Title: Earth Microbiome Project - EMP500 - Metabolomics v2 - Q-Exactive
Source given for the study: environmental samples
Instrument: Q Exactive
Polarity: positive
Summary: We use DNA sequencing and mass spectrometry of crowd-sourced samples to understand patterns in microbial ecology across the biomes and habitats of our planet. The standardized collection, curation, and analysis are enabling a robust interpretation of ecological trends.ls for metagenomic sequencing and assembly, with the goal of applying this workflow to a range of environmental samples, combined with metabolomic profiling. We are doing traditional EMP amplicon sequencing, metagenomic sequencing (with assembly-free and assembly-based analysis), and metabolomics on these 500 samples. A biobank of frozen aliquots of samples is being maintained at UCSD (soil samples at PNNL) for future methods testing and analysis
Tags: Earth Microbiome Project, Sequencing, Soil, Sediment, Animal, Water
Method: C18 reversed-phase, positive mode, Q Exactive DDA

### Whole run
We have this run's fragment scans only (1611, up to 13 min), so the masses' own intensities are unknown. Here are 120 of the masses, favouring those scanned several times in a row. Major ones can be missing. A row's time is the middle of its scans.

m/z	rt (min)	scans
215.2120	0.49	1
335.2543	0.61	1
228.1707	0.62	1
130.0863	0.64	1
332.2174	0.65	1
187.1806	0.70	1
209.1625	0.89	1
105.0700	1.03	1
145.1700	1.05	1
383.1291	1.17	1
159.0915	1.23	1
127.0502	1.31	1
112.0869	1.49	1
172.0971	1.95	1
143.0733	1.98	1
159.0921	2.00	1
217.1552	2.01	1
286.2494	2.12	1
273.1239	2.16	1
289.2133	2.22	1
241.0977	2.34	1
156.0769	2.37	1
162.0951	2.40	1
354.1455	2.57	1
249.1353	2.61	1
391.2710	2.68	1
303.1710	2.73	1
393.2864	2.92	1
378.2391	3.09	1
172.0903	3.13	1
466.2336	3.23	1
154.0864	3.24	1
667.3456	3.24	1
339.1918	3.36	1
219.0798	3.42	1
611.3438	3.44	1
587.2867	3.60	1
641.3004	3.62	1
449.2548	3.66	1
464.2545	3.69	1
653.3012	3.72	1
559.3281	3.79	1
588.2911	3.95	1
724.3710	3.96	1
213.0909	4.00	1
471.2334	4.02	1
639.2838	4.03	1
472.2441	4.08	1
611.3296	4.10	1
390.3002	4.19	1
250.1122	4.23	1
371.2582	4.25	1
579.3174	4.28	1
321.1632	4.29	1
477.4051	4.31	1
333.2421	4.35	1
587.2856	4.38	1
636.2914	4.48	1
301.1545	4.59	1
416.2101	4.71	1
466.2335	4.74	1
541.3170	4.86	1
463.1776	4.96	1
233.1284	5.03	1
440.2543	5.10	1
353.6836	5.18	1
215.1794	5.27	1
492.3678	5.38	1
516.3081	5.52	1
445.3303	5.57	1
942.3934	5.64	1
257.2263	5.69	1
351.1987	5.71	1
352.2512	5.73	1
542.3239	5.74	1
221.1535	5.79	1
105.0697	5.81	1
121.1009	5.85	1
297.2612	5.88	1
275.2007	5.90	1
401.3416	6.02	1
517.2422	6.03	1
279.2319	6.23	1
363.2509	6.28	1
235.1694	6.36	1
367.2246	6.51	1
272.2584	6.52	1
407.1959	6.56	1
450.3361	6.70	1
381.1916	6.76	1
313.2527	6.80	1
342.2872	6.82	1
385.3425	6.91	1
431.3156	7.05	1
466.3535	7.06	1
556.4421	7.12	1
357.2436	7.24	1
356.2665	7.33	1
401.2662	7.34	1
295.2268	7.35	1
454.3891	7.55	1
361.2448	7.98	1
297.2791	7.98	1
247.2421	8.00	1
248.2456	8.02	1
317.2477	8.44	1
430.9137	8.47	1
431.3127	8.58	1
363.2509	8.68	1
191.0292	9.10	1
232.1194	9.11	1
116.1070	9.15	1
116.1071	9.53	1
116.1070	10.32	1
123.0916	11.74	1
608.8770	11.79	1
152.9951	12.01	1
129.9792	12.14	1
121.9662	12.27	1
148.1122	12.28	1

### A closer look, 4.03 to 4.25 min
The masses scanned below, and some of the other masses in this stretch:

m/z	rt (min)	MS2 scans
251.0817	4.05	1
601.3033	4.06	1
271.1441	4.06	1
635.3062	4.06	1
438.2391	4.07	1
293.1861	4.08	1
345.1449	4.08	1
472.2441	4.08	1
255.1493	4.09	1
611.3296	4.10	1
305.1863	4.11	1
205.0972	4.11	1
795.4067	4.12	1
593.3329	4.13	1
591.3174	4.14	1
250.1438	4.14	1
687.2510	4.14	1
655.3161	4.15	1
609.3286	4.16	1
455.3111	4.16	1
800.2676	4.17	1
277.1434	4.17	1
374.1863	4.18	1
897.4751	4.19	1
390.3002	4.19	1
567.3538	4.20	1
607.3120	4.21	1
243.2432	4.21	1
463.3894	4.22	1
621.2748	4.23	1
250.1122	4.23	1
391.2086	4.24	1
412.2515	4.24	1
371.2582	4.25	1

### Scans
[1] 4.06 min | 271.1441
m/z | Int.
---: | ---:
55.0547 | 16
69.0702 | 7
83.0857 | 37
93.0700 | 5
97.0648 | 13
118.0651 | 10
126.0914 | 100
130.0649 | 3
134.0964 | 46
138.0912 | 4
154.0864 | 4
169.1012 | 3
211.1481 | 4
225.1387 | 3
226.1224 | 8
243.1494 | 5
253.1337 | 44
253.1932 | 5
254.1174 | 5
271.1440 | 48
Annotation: Likely formula C16H18N2O2 ([M+H]+, ion C16H19N2O2+). (p = 0.91).
Assigned peaks: 55.0547 C4H7+; 69.0702 C5H9+; 83.0857 C6H11+ (loss of C10H8N2O2); 93.0700 C7H9+ (loss of C9H10N2O2); 97.0648 C6H9O+ (loss of C10H10N2O); 118.0651 C8H8N+ (loss of C8H11NO2); 126.0914 C7H12NO+ (loss of C9H7NO); 134.0964 C9H12N+ (loss of C7H7NO2); 138.0912 C8H12NO+ (loss of C8H7NO); 154.0864 C8H12NO2+ (loss of C8H7N); 226.1224 C15H16NO+ (loss of CH3NO); 243.1494 C15H19N2O+ (loss of CO); 253.1337 C16H17N2O+ (loss of H2O); 254.1174 C16H16NO2+ (loss of NH3); 271.1440 C16H19N2O2+ (precursor)

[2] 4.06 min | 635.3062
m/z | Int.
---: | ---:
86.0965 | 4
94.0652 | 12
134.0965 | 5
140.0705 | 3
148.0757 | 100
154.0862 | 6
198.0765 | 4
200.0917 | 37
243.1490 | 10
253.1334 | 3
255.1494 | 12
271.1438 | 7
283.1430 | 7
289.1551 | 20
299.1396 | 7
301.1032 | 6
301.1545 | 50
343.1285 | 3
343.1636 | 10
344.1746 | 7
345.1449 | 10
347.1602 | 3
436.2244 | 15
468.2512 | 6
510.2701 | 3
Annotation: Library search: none. No confident formula. Small ions: 154.0862 C8H12NO2+, 134.0965 C9H12N+, 94.0652 C6H8N+.

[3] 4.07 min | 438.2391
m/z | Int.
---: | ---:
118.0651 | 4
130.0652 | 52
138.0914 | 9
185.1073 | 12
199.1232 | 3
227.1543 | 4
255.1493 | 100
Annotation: Tentatively Dicoumaroyl Spermidine, O=C(C=Cc1ccc(O)cc1)NCCCCNCCCNC(=O)C=Cc1ccc(O)cc1 or a related isomer (C25H31N3O4, [M+H]+). A better scan would help confirm this. (p = 0.56).
Chance of each structure for C25H31N3O4 [M+H]+: Dicoumaroyl Spermidine, O=C(C=Cc1ccc(O)cc1)NCCCCNCCCNC(=O)C=Cc1ccc(O)cc1, p=0.43; O=C1CC(c2ccc(O)cc2)NCCCN(C(=O)C=Cc2ccc(O)cc2)CCCCN1, p=0.07; O=C1CC(c2ccc(O)cc2)NCCCCN(C(=O)C=Cc2ccc(O)cc2)CCCN1 (in silico), p=0.03; something else, p=0.47
Assigned peaks: 130.0652 C9H8N+; 138.0914 C8H12NO+; 185.1073 C12H13N2+; 255.1493 C16H19N2O+ (loss of C9H13NO3)

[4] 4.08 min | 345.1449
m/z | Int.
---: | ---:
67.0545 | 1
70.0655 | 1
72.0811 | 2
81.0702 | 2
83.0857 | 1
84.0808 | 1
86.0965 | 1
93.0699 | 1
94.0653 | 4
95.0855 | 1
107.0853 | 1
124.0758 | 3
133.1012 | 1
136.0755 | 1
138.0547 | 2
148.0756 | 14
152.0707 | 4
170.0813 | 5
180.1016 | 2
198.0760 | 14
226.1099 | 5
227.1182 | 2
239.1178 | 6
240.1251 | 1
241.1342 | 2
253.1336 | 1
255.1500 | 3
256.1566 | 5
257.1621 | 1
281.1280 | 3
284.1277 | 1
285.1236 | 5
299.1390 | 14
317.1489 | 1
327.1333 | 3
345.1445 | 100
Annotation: Ion formula C18H21N2O5+; adduct and structure open. (p = 0.90).
Assigned peaks: 67.0545 C5H7+; 70.0655 C4H8N+; 72.0811 C4H10N+; 81.0702 C6H9+; 83.0857 C6H11+; 84.0808 C5H10N+; 86.0965 C5H12N+; 93.0699 C7H9+; 94.0653 C6H8N+; 95.0855 C7H11+; 107.0853 C8H11+; 124.0758 C7H10NO+; 133.1012 C10H13+; 136.0755 C8H10NO+; 138.0547 C7H8NO2+; 148.0756 C9H10NO+ (loss of C9H11NO4); 152.0707 C8H10NO2+ (loss of C10H11NO3); 170.0813 C8H12NO3+ (loss of C10H9NO2); 180.1016 C10H14NO2+ (loss of C8H7NO3); 198.0760 C9H12NO4+ (loss of C9H9NO); 226.1099 C14H14N2O+•; 227.1182 C14H15N2O+ (loss of C4H6O4); 239.1178 C15H15N2O+ (loss of C3H6O4); 241.1342 C15H17N2O+ (loss of C3H4O4); 253.1336 C16H17N2O+ (loss of C2H4O4); 255.1500 C16H19N2O+ (loss of C2H2O4); 256.1566 C16H20N2O+•; 281.1280 C17H17N2O2+ (loss of CH2O2 + H2O); 284.1277 C17H18NO3+ (loss of CH3NO2); 285.1236 C16H17N2O3+ (loss of C2H4O2); 299.1390 C17H19N2O3+ (loss of CH2O2); 317.1489 C17H21N2O4+ (loss of CO); 327.1333 C18H19N2O4+ (loss of H2O); 345.1445 C18H21N2O5+ (precursor)

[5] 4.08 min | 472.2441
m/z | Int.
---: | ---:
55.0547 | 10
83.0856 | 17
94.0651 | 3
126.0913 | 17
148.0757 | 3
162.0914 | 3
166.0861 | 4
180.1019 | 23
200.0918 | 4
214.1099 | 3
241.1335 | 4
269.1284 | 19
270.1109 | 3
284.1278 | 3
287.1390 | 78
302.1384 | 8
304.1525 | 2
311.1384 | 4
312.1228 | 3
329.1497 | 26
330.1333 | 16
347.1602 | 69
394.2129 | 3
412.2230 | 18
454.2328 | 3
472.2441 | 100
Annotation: Likely formula C25H33N3O6 ([M+H]+, ion C25H34N3O6+). (p = 0.91).
Assigned peaks: 55.0547 C4H7+; 83.0856 C6H11+; 126.0913 C7H12NO+; 162.0914 C10H12NO+; 166.0861 C9H12NO2+; 180.1019 C10H14NO2+; 200.0918 C9H14NO4+; 241.1335 C15H17N2O+; 269.1284 C16H17N2O2+; 287.1390 C16H19N2O3+ (loss of C9H15NO3); 302.1384 C17H20NO4+ (loss of C8H14N2O2); 311.1384 C18H19N2O3+ (loss of C7H15NO3); 312.1228 C18H18NO4+ (loss of C7H16N2O2); 329.1497 C18H21N2O4+ (loss of C7H13NO2); 330.1333 C18H20NO5+ (loss of C7H14N2O); 347.1602 C18H23N2O5+ (loss of C7H11NO); 412.2230 C23H30N3O4+ (loss of C2H4O2); 454.2328 C25H32N3O5+ (loss of H2O); 472.2441 C25H34N3O6+ (precursor)

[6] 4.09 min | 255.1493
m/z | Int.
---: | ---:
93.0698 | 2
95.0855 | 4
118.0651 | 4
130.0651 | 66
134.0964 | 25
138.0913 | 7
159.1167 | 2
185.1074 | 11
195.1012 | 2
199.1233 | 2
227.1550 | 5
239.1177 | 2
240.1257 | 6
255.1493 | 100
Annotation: Ion formula C16H19N2O+; adduct and structure open. (p = 0.99). Class: Indoles and derivatives.
Assigned peaks: 95.0855 C7H11+ (loss of C9H8N2O); 118.0651 C8H8N+ (loss of C8H11NO); 130.0651 C9H8N+ (loss of C7H11NO); 134.0964 C9H12N+ (loss of C7H7NO); 138.0913 C8H12NO+ (loss of C8H7N); 185.1074 C12H13N2+ (loss of C4H6O); 227.1550 C15H19N2+ (loss of CO); 255.1493 C16H19N2O+ (precursor)

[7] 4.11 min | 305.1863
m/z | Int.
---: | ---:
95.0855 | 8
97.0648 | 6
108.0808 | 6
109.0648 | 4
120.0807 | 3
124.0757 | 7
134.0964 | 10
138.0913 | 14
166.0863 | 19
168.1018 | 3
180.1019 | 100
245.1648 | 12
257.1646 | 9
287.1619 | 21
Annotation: Ion formula C17H25N2O3+; adduct and structure open. (p = 0.98).
Assigned peaks: 95.0855 C7H11+; 97.0648 C6H9O+; 108.0808 C7H10N+ (loss of C10H15NO3); 109.0648 C7H9O+ (loss of C10H16N2O2); 124.0757 C7H10NO+ (loss of C10H15NO2); 134.0964 C9H12N+ (loss of C8H13NO3); 138.0913 C8H12NO+ (loss of C9H13NO2); 166.0863 C9H12NO2+ (loss of C8H13NO); 180.1019 C10H14NO2+ (loss of C7H11NO); 245.1648 C15H21N2O+ (loss of C2H4O2); 257.1646 C16H21N2O+ (loss of CH4O2)

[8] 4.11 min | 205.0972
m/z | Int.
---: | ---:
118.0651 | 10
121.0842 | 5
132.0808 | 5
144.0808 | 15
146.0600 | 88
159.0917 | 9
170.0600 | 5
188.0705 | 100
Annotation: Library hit: Tryptophan; C11H12N2O2; [M+H]+; NC(Cc1c[nH]c2ccccc12)C(=O)O. Alternative with the same formula: O=C(O)CNCc1c[nH]c2ccccc12.
Assigned peaks: 118.0651 C8H8N+ (loss of C3H5NO2); 132.0808 C9H10N+ (loss of C2H3NO2); 144.0808 C10H10N+ (loss of CH3NO2); 146.0600 C9H8NO+ (loss of C2H5NO); 159.0917 C10H11N2+ (loss of CH2O2); 170.0600 C11H8NO+ (loss of H2O + NH3); 188.0705 C11H10NO2+ (loss of NH3)

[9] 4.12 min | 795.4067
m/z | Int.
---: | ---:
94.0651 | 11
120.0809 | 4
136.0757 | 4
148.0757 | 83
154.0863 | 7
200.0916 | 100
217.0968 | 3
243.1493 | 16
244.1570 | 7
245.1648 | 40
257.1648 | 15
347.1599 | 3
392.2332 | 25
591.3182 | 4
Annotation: Best ion formula, uncertain: C39H55N8O10+. A better scan would help confirm this. (p = 0.74).
Assigned peaks: 94.0651 C6H8N+; 148.0757 C9H10NO+; 154.0863 C8H12NO2+; 200.0916 C9H14NO4+; 243.1493 C15H19N2O+; 245.1648 C15H21N2O+; 257.1648 C16H21N2O+; 392.2332 C24H30N3O2+

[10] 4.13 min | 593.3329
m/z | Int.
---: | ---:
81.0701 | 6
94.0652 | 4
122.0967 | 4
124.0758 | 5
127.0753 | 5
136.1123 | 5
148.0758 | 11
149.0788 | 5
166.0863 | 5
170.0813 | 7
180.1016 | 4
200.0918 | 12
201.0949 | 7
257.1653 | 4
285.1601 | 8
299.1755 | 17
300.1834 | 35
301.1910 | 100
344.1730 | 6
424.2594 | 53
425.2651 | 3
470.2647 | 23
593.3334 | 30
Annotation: Likely formula C33H44N4O6 ([M+H]+, ion C33H45N4O6+). (p = 0.97).
Chance of each structure for C33H44N4O6 [M+H]+: Urobilinogen, CCC1=C(C)C(Cc2[nH]c(Cc3[nH]c(CC4NC(=O)C(C)=C4CC)c(C)c3CCC(=O)O)c(CCC(=O)O)c2C)NC1=O, p=0.37; something else, p=0.63
Assigned peaks: 81.0701 C6H9+; 94.0652 C6H8N+; 124.0758 C7H10NO+; 127.0753 C7H11O2+; 136.1123 C9H14N+; 148.0758 C9H10NO+; 166.0863 C9H12NO2+; 170.0813 C8H12NO3+; 180.1016 C10H14NO2+; 200.0918 C9H14NO4+; 257.1653 C16H21N2O+; 285.1601 C17H21N2O2+; 299.1755 C18H23N2O2+; 300.1834 C18H24N2O2+•; 301.1910 C18H25N2O2+; 424.2594 C25H34N3O3+ (loss of C8H11NO3); 470.2647 C26H36N3O5+ (loss of C7H9NO); 593.3334 C33H45N4O6+ (precursor)

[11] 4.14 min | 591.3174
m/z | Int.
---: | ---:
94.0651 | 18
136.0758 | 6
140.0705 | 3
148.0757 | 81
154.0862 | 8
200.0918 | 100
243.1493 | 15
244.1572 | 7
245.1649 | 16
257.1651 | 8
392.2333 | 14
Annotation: Likely formula C33H42N4O6 ([M+H]+, ion C33H43N4O6+). (p = 0.71).
Assigned peaks: 94.0651 C6H8N+; 136.0758 C8H10NO+; 148.0757 C9H10NO+; 154.0862 C8H12NO2+; 200.0918 C9H14NO4+; 243.1493 C15H19N2O+; 245.1649 C15H21N2O+; 257.1651 C16H21N2O+; 392.2333 C24H30N3O2+ (loss of C9H13NO4)

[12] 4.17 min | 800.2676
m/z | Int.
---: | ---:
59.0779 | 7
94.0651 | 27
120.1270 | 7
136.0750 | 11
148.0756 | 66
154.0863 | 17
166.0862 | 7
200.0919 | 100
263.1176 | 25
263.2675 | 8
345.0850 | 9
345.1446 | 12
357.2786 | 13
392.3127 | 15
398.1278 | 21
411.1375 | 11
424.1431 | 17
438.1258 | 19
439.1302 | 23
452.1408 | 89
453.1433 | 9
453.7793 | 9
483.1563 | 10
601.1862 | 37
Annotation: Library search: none. No confident formula. Small ions: 154.0863 C8H12NO2+, 94.0651 C6H8N+.

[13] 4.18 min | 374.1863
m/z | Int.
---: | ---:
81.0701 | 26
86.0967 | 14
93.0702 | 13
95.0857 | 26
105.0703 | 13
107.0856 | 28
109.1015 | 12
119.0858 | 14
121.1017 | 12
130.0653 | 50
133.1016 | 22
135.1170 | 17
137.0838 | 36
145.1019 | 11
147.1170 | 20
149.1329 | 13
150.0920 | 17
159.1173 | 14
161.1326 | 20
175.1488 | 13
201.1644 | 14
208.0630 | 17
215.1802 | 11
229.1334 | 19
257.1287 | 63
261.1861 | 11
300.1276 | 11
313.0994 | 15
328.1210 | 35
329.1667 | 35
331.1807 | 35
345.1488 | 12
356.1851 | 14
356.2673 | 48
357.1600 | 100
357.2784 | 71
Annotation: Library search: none. No confident formula. Losses from the precursor: NH3 to 357.1600, HNCO to 331.1807. Small ions: 161.1326 C12H17+, 159.1173 C12H15+, 149.1329 C11H17+, 147.1170 C11H15+, 135.1170 C10H15+, 133.1016 C10H13+, 130.0653 C9H8N+, 121.1017 C9H13+, 119.0858 C9H11+, 109.1015 C8H13+, 107.0856 C8H11+, 105.0703 C8H9+, 95.0857 C7H11+, 93.0702 C7H9+, 86.0967 C5H12N+, 81.0701 C6H9+.

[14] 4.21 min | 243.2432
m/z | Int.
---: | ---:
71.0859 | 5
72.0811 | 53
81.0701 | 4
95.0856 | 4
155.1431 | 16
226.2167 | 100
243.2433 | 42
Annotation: Likely formula C14H30N2O ([M+H]+, ion C14H31N2O+). (p = 0.99).
Chance of each structure for C14H30N2O [M+H]+: N-(4-aminobutyl)decanamide, CCCCCCCCCC(=O)NCCCCN (in silico), p=0.12; something else, p=0.88
Assigned peaks: 71.0859 C5H11+ (loss of C9H20N2O); 72.0811 C4H10N+ (loss of C10H21NO); 155.1431 C10H19O+ (loss of C4H12N2); 226.2167 C14H28NO+ (loss of NH3); 243.2433 C14H31N2O+ (precursor)

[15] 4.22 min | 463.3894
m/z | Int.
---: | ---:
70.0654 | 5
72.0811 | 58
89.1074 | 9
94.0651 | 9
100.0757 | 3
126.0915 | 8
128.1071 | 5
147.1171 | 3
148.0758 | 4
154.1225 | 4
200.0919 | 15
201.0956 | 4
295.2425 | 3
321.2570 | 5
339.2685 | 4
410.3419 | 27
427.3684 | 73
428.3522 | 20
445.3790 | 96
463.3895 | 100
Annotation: Likely formula C28H50N2O3 ([M+H]+, ion C28H51N2O3+). (p = 0.95).
Assigned peaks: 70.0654 C4H8N+; 72.0811 C4H10N+; 89.1074 C4H13N2+; 94.0651 C6H8N+; 126.0915 C7H12NO+; 128.1071 C7H14NO+; 148.0758 C9H10NO+; 154.1225 C9H16NO+; 410.3419 C28H44NO+ (loss of 2 H2O + NH3); 427.3684 C28H47N2O+ (loss of 2 H2O); 428.3522 C28H46NO2+ (loss of H2O + NH3); 445.3790 C28H49N2O2+ (loss of H2O); 463.3895 C28H51N2O3+ (precursor)

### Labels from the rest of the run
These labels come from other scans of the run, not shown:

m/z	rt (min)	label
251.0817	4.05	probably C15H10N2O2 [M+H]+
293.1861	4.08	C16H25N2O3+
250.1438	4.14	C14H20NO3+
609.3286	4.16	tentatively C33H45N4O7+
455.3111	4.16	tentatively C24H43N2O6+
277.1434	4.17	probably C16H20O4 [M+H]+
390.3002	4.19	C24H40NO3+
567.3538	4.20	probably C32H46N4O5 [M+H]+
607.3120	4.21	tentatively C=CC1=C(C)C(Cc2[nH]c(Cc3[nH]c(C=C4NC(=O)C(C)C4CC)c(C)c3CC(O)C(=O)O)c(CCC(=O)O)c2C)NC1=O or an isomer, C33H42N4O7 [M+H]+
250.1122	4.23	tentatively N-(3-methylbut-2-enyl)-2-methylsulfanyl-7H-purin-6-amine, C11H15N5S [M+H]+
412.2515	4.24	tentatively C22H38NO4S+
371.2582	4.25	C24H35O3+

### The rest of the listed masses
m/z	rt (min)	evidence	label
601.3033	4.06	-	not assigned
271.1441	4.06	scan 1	probably C16H18N2O2 [M+H]+
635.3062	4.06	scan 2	not assigned
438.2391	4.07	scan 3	tentatively Dicoumaroyl Spermidine or an isomer, C25H31N3O4 [M+H]+
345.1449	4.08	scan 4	C18H21N2O5+
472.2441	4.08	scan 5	probably C25H33N3O6 [M+H]+
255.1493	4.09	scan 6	C16H19N2O+
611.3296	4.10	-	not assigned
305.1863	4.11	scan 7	C17H25N2O3+
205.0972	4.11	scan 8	putatively Tryptophan or an isomer, C11H12N2O2 [M+H]+
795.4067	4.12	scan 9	tentatively C39H55N8O10+
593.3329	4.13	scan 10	probably C33H44N4O6 [M+H]+
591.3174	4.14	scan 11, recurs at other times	probably C33H42N4O6 [M+H]+ (perhaps background, or a peak's tail)
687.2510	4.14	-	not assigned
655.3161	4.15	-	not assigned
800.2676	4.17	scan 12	not assigned
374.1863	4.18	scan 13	not assigned
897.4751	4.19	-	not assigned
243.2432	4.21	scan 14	probably C14H30N2O [M+H]+
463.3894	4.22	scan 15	probably C28H50N2O3 [M+H]+
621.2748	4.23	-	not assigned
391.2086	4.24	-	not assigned